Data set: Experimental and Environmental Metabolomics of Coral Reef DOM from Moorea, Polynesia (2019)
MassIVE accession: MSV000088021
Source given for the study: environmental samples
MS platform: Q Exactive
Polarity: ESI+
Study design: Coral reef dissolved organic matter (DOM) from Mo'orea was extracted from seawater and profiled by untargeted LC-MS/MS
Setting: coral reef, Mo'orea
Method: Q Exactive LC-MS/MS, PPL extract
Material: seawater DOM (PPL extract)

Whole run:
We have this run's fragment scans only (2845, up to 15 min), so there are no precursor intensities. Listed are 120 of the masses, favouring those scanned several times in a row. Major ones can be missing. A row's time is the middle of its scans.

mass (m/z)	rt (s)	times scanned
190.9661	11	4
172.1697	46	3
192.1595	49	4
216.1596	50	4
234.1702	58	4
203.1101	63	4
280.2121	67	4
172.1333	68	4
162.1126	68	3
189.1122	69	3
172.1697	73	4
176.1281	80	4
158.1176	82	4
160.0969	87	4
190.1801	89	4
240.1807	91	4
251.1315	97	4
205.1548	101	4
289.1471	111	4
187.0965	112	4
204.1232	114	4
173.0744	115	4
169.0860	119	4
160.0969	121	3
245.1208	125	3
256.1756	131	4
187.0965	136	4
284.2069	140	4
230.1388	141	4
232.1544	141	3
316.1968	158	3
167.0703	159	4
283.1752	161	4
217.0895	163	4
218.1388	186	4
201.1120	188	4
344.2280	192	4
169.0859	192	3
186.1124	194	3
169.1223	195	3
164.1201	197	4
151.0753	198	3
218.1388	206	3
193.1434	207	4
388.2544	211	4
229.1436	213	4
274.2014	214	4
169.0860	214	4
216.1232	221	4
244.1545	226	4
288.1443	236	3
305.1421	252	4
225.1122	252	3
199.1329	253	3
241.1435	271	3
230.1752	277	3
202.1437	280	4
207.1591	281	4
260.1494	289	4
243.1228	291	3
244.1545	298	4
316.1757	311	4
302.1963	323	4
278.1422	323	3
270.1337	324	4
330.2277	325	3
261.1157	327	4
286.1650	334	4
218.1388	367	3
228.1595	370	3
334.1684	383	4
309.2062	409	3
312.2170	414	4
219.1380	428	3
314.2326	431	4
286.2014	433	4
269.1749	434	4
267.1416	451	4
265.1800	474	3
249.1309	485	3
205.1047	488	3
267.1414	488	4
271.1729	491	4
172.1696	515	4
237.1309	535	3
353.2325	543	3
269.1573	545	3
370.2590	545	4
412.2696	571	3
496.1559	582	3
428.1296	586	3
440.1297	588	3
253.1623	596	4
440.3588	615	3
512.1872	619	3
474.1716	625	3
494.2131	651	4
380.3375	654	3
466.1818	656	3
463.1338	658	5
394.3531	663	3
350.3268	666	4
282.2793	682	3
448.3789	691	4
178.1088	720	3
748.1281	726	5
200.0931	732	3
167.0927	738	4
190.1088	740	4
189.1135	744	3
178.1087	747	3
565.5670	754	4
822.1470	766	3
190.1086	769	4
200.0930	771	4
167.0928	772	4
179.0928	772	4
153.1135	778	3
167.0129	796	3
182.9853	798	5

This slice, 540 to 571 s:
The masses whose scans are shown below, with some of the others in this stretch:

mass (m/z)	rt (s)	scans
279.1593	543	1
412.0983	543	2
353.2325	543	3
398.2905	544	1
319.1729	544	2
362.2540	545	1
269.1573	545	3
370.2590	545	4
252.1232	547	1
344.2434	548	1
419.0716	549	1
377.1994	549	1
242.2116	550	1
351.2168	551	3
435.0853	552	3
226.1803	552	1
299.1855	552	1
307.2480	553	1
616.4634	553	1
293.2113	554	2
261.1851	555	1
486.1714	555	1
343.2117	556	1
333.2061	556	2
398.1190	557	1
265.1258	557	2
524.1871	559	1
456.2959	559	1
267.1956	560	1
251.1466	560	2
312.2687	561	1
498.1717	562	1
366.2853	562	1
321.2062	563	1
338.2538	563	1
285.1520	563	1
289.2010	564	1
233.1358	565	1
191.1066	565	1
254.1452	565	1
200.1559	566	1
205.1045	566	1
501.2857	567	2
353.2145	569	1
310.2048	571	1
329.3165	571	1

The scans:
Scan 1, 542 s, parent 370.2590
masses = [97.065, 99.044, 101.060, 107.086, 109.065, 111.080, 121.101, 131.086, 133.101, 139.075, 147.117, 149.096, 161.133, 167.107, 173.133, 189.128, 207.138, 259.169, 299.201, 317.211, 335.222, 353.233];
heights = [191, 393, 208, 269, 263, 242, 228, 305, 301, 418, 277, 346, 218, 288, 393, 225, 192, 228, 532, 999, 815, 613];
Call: Ion formula C20H36NO5+; adduct and structure open. Estimated probability 1.00.
Annotated peaks: 353.233 C20H33O5+ (NH3 lost) | 335.222 C20H31O4+ (H2O + NH3 lost) | 317.211 C20H29O3+ (2 H2O + NH3 lost) | 299.201 C20H27O2+ | 259.169 C17H23O2+ | 207.138 C13H19O2+ (C7H17NO3 lost) | 189.128 C13H17O+ | 173.133 C13H17+ | 167.107 C10H15O2+ | 161.133 C12H17+ | 147.117 C11H15+ | 139.075 C8H11O2+ | 131.086 C10H11+ | 111.080 C7H11O+ | 109.065 C7H9O+ | 107.086 C8H11+ | 101.060 C5H9O2+ | 99.044 C5H7O2+ | 97.065 C6H9O+

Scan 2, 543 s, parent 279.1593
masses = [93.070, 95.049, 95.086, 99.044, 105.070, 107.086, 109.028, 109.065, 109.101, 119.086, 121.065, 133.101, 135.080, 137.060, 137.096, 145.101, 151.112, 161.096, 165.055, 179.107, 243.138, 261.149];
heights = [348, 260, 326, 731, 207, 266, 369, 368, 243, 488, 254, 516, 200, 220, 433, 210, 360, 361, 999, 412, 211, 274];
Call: Ion formula C16H23O4+; adduct and structure open. Estimated probability 1.00.
Annotated peaks: 261.149 C16H21O3+ (H2O lost) | 243.138 C16H19O2+ (2 H2O lost) | 179.107 C11H15O2+ (C5H8O2 lost) | 165.055 C9H9O3+ (C7H14O lost) | 161.096 C11H13O+ (C5H10O3 lost) | 151.112 C10H15O+ (C6H8O3 lost) | 137.096 C9H13O+ (C7H10O3 lost) | 137.060 C8H9O2+ (C8H14O2 lost) | 121.065 C8H9O+ (C8H14O3 lost) | 119.086 C9H11+ (C7H12O4 lost) | 109.101 C8H13+ (C8H10O4 lost) | 109.065 C7H9O+ (C9H14O3 lost) | 109.028 C6H5O2+ (C10H18O2 lost) | 107.086 C8H11+ (C8H12O4 lost) | 105.070 C8H9+ (C8H14O4 lost) | 99.044 C5H7O2+ (C11H16O2 lost) | 95.086 C7H11+ (C9H12O4 lost) | 95.049 C6H7O+ (C10H16O3 lost) | 93.070 C7H9+ (C9H14O4 lost)

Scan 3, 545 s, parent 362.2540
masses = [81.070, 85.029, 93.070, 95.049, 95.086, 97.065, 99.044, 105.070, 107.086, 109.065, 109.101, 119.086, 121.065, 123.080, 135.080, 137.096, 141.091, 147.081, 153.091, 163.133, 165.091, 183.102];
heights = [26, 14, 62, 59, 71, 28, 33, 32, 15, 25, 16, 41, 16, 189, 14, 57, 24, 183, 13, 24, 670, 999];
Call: Likely formula C18H32O6 ([M+NH4]+, ion C18H36NO6+). Estimated probability 0.99.
Annotated peaks: 183.102 C10H15O3+ | 165.091 C10H13O2+ | 147.081 C10H11O+ | 137.096 C9H13O+ | 119.086 C9H11+ | 95.086 C7H11+ | 95.049 C6H7O+ | 93.070 C7H9+

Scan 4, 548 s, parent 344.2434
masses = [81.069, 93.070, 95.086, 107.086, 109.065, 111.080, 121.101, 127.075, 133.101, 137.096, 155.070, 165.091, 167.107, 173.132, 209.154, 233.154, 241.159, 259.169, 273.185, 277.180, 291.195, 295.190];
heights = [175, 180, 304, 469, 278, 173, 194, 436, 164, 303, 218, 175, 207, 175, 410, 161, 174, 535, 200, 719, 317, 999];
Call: Likely formula C18H30O5 ([M+NH4]+, ion C18H34NO5+). Estimated probability 0.99.
Annotated peaks: 295.190 C17H27O4+ | 291.195 C18H27O3+ (2 H2O + NH3 lost) | 277.180 C17H25O3+ | 273.185 C18H25O2+ | 259.169 C17H23O2+ | 241.159 C17H21O+ | 233.154 C15H21O2+ | 209.154 C13H21O2+ (C5H13NO3 lost) | 173.132 C13H17+ | 167.107 C10H15O2+ (C8H19NO3 lost) | 165.091 C10H13O2+ | 155.070 C8H11O3+ (C10H23NO2 lost) | 137.096 C9H13O+ | 127.075 C7H11O2+ | 111.080 C7H11O+ | 109.065 C7H9O+ | 107.086 C8H11+ | 95.086 C7H11+ | 93.070 C7H9+ | 81.069 C6H9+

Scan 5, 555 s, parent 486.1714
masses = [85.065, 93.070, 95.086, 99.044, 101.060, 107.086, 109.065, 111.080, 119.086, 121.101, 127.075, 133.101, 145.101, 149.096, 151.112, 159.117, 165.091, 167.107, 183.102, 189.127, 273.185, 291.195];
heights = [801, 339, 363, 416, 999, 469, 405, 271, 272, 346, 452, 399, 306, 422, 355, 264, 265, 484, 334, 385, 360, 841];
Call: Fragments with one fitting formula: 167.107 C10H15O2+, 165.091 C10H13O2+, 159.117 C12H15+, 151.112 C10H15O+, 127.075 C7H11O2+, 119.086 C9H11+, 111.080 C7H11O+, 109.065 C7H9O+, 107.086 C8H11+, 101.060 C5H9O2+, 99.044 C5H7O2+, 95.086 C7H11+, 93.070 C7H9+, 85.065 C5H9O+. Candidate ion formulas, none certain: C20H28N3O11+ 0.17. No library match.

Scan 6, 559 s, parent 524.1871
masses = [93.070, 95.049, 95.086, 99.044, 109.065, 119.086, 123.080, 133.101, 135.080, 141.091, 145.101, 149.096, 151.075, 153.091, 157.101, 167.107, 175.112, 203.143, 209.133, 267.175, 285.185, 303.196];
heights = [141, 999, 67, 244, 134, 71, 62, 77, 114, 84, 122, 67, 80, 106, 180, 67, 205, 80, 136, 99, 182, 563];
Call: Fragments with one fitting formula: 157.101 C12H13+, 153.091 C9H13O2+, 151.075 C9H11O2+, 141.091 C8H13O2+, 119.086 C9H11+, 109.065 C7H9O+, 99.044 C5H7O2+, 95.086 C7H11+, 95.049 C6H7O+, 93.070 C7H9+. Candidate ion formulas, none certain: C23H30N3O11+ 0.13. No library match.

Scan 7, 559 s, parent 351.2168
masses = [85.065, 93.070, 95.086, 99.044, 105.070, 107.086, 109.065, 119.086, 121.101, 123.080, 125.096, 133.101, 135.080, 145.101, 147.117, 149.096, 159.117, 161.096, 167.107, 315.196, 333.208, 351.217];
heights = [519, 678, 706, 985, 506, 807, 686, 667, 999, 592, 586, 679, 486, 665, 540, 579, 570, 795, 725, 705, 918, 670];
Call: Likely formula C20H30O5 ([M+H]+, ion C20H31O5+). Estimated probability 0.78.
Annotated peaks: 351.217 C20H31O5+ (precursor) | 315.196 C20H27O3+ (2 H2O lost) | 167.107 C10H15O2+ (C10H16O3 lost) | 161.096 C11H13O+ (C9H18O4 lost) | 159.117 C12H15+ (C8H16O5 lost) | 147.117 C11H15+ | 125.096 C8H13O+ | 119.086 C9H11+ | 109.065 C7H9O+ | 107.086 C8H11+ | 105.070 C8H9+ | 99.044 C5H7O2+ | 95.086 C7H11+ | 93.070 C7H9+ | 85.065 C5H9O+

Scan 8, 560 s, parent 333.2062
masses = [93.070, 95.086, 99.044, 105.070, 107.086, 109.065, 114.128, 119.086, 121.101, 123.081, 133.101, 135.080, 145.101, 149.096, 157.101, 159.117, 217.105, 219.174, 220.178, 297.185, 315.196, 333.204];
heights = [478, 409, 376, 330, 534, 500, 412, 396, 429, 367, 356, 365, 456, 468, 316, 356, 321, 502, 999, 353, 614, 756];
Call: Neutral losses: H2O to 315.196, 2 H2O to 297.185. Fragments with one fitting formula: 159.117 C12H15+, 157.101 C12H13+, 119.086 C9H11+, 114.128 C7H16N+, 109.065 C7H9O+, 107.086 C8H11+, 105.070 C8H9+, 99.044 C5H7O2+, 95.086 C7H11+, 93.070 C7H9+. Formula: undetermined. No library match.

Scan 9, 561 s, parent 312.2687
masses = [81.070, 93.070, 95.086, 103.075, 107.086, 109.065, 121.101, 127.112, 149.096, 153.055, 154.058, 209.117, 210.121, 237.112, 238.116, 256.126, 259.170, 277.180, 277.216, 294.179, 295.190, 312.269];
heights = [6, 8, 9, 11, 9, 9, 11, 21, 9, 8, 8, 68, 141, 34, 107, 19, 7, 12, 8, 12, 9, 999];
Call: Fragments with one fitting formula: 109.065 C7H9O+, 107.086 C8H11+, 103.075 C5H11O2+, 95.086 C7H11+, 93.070 C7H9+. Formula: undetermined. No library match.

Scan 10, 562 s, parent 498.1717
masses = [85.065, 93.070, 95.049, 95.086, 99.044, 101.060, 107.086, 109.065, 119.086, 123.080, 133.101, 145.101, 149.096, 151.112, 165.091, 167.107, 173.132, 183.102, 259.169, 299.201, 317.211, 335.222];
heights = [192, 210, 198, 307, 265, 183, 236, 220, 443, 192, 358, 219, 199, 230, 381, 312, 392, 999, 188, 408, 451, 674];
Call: Fragments with one fitting formula: 173.132 C13H17+, 167.107 C10H15O2+, 151.112 C10H15O+, 119.086 C9H11+, 109.065 C7H9O+, 107.086 C8H11+, 101.060 C5H9O2+, 99.044 C5H7O2+, 95.086 C7H11+, 95.049 C6H7O+, 93.070 C7H9+, 85.065 C5H9O+. Candidate ion formulas, none certain: C17H34NNaO12P+ 0.10. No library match.

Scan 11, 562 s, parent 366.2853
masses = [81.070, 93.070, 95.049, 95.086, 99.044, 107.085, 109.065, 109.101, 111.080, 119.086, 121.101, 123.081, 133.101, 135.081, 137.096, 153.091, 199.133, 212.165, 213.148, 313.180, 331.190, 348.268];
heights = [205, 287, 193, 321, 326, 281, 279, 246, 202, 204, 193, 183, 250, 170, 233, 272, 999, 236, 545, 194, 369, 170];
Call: Fragments with one fitting formula: 137.096 C9H13O+, 119.086 C9H11+, 111.080 C7H11O+, 109.101 C8H13+, 109.065 C7H9O+, 107.085 C8H11+, 99.044 C5H7O2+, 95.086 C7H11+, 95.049 C6H7O+, 93.070 C7H9+, 81.070 C6H9+. Formula: undetermined. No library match.

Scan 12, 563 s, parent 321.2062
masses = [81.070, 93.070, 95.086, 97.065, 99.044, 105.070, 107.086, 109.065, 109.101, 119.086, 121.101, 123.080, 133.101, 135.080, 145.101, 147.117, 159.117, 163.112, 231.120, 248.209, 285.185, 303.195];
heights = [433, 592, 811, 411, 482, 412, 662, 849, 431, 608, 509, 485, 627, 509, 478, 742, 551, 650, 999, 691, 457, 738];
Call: Likely formula C19H28O4 ([M+H]+, ion C19H29O4+). Estimated probability 0.83.
Annotated peaks: 303.195 C19H27O3+ (H2O lost) | 285.185 C19H25O2+ (2 H2O lost) | 163.112 C11H15O+ (C8H14O3 lost) | 159.117 C12H15+ (C7H14O4 lost) | 147.117 C11H15+ (C8H14O4 lost) | 119.086 C9H11+ | 109.101 C8H13+ | 109.065 C7H9O+ | 107.086 C8H11+ | 105.070 C8H9+ | 99.044 C5H7O2+ | 97.065 C6H9O+ | 95.086 C7H11+ | 93.070 C7H9+ | 81.070 C6H9+

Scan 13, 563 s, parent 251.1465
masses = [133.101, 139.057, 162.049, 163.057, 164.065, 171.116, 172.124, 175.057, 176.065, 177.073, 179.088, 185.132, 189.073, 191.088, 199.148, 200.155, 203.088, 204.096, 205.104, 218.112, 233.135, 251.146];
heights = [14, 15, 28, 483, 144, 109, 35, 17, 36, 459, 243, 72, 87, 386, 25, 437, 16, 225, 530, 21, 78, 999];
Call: Tentative composition C15H23OS+. Estimated probability 0.87.
Annotated peaks: 251.146 C15H23OS+ (precursor) | 205.104 C13H17S+ (C2H6O lost) | 204.096 C13H16S+• | 200.155 C15H20+• | 199.148 C15H19+ | 191.088 C12H15S+ (C3H8O lost) | 189.073 C12H13S+ | 185.132 C14H17+ | 179.088 C11H15S+ (C4H8O lost) | 177.073 C11H13S+ (C4H10O lost) | 171.116 C13H15+ | 164.065 C10H12S+• | 163.057 C10H11S+ (C5H12O lost)

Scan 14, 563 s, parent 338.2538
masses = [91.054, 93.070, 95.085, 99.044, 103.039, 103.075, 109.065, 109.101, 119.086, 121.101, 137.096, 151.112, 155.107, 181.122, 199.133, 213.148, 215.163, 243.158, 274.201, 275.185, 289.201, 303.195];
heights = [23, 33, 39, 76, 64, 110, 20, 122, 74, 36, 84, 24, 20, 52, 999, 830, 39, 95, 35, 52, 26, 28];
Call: Likely formula C16H32O6 ([M+NH4]+, ion C16H36NO6+). Some main peaks are unassigned, so the spectrum may be mixed.

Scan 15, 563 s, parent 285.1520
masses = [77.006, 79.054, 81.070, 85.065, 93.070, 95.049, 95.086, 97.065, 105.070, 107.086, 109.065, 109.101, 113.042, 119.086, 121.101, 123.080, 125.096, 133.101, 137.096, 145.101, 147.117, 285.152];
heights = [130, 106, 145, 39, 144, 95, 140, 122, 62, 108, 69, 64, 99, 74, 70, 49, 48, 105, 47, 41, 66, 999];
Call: Tentative composition C15H25O3S+. Estimated probability 0.72.
Annotated peaks: 285.152 C15H25O3S+ (precursor) | 147.117 C11H15+ (C4H10O3S lost) | 137.096 C9H13O+ (C6H12O2S lost) | 125.096 C8H13O+ (C7H12O2S lost) | 119.086 C9H11+ (C6H14O3S lost) | 113.042 C6H9S+ (C9H16O3 lost) | 109.101 C8H13+ (C7H12O3S lost) | 109.065 C7H9O+ (C8H16O2S lost) | 107.086 C8H11+ (C7H14O3S lost) | 105.070 C8H9+ (C7H16O3S lost) | 97.065 C6H9O+ (C9H16O2S lost) | 95.086 C7H11+ (C8H14O3S lost) | 95.049 C6H7O+ (C9H18O2S lost) | 93.070 C7H9+ (C8H16O3S lost) | 85.065 C5H9O+ | 81.070 C6H9+ | 79.054 C6H7+ | 77.006 C2H5OS+

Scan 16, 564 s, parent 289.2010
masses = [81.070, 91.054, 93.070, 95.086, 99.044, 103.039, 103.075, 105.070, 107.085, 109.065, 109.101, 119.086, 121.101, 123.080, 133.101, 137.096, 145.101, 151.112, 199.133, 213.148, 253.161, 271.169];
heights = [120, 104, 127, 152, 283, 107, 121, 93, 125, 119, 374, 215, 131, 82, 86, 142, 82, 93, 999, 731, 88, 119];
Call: Likely formula C15H28O5 ([M+H]+, ion C15H29O5+). Estimated probability 0.85.
Annotated peaks: 213.148 C12H21O3+ (C3H8O2 lost) | 199.133 C11H19O3+ (C4H10O2 lost) | 151.112 C10H15O+ | 137.096 C9H13O+ | 119.086 C9H11+ | 109.101 C8H13+ (C7H16O5 lost) | 109.065 C7H9O+ | 107.085 C8H11+ | 105.070 C8H9+ | 103.075 C5H11O2+ (C10H18O3 lost) | 103.039 C4H7O3+ (C11H22O2 lost) | 99.044 C5H7O2+ (C10H22O3 lost) | 95.086 C7H11+ (C8H18O5 lost) | 93.070 C7H9+ | 91.054 C7H7+ | 81.070 C6H9+

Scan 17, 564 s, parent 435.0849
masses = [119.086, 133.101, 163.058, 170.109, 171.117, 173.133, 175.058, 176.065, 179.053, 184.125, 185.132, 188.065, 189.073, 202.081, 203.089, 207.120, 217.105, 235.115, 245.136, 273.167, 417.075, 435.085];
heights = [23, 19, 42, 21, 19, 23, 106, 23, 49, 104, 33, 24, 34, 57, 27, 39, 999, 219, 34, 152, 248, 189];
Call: Neutral losses: H2O to 417.075. Candidate ion formulas, none certain: C19H24BrN4OS+ 0.49. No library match.

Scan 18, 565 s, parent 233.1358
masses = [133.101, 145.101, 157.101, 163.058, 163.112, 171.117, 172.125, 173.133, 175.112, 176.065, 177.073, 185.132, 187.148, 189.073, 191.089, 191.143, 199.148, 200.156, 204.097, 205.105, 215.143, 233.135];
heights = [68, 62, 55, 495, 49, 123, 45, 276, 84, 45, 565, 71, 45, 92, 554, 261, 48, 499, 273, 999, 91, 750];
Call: Neutral losses: C2H4 to 205.105, C3H6 to 191.089, C4H8 to 177.073. Candidate ion formulas, none certain: C15H21S+ 0.79. Under C15H21S+: fragment formulas: 205.105 C13H17S+, 199.148 C15H19+, 191.089 C12H15S+, 189.073 C12H13S+, 187.148 C14H19+, 185.132 C14H17+, 177.073 C11H13S+, 173.133 C13H17+, 171.117 C13H15+, 163.058 C10H11S+, 157.101 C12H13+. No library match.

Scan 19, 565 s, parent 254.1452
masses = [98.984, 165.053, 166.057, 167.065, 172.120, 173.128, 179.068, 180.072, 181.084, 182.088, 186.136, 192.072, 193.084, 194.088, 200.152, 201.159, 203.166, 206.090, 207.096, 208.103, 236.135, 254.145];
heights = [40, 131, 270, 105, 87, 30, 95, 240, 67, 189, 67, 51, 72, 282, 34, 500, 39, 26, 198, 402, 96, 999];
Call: Neutral losses: H2O to 236.135, C2H6O to 208.103. Fragments with one fitting formula: 173.128 C8H17N2O2+. Formula: undetermined. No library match.

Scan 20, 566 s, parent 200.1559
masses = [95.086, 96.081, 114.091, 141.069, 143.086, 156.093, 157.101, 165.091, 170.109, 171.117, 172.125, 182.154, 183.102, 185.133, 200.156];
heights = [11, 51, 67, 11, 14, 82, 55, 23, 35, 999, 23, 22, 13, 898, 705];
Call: Fragments with one fitting formula: 171.117 C13H15+, 157.101 C12H13+. Formula: undetermined. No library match.

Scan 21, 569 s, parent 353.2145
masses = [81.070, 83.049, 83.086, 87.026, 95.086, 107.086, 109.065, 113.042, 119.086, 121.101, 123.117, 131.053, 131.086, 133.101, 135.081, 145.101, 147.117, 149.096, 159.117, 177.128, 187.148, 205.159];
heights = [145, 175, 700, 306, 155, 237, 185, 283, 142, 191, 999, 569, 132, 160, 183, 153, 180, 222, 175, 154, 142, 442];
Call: Candidate ion formulas, none certain: C20H33O3S+ 0.56. Under C20H33O3S+: assigned product ions: 205.159 C14H21O+, 187.148 C14H19+, 177.128 C12H17O+, 159.117 C12H15+, 147.117 C11H15+, 131.086 C10H11+, 131.053 C6H11OS+, 123.117 C9H15+, 119.086 C9H11+, 113.042 C6H9S+, 109.065 C7H9O+, 107.086 C8H11+, 95.086 C7H11+, 87.026 C4H7S+, 83.086 C6H11+, 83.049 C5H7O+, 81.070 C6H9+. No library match. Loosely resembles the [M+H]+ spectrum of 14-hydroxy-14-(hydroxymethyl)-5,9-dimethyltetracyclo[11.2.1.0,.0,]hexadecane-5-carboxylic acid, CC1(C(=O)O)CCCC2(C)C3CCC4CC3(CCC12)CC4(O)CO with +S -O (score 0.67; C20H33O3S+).

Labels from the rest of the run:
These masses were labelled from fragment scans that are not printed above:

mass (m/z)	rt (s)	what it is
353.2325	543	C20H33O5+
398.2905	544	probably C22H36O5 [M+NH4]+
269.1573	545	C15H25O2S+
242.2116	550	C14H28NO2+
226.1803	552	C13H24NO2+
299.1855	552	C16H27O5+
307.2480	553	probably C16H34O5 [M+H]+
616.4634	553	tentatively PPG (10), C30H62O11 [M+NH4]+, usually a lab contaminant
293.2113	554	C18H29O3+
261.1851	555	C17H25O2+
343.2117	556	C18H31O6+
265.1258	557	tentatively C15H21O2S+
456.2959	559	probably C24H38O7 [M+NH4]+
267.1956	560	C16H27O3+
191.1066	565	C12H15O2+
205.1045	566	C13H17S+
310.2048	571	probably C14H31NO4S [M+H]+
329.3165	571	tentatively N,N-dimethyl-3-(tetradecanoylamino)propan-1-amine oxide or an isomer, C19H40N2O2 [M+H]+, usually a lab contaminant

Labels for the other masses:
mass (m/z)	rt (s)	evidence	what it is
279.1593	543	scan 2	C16H23O4+
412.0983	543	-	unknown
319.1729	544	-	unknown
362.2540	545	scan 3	probably C18H32O6 [M+NH4]+
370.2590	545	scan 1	C20H36NO5+
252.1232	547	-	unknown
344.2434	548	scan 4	probably C18H30O5 [M+NH4]+
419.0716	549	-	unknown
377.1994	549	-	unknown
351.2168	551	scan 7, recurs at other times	probably C20H30O5 [M+H]+ (perhaps background, or a peak's tail)
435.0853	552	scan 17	unknown
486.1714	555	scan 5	unknown
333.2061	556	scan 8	unknown
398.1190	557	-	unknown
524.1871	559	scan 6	unknown
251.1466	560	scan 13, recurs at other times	tentatively C15H23OS+ (perhaps background, or a peak's tail)
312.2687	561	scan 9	unknown
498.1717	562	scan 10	unknown
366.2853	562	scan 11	unknown
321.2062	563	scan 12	probably C19H28O4 [M+H]+
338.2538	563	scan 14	probably C16H32O6 [M+NH4]+ (the spectrum may be mixed)
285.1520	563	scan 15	tentatively C15H25O3S+
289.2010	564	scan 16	probably C15H28O5 [M+H]+
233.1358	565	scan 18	unknown
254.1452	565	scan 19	unknown
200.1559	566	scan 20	unknown
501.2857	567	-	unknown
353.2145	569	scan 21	unknown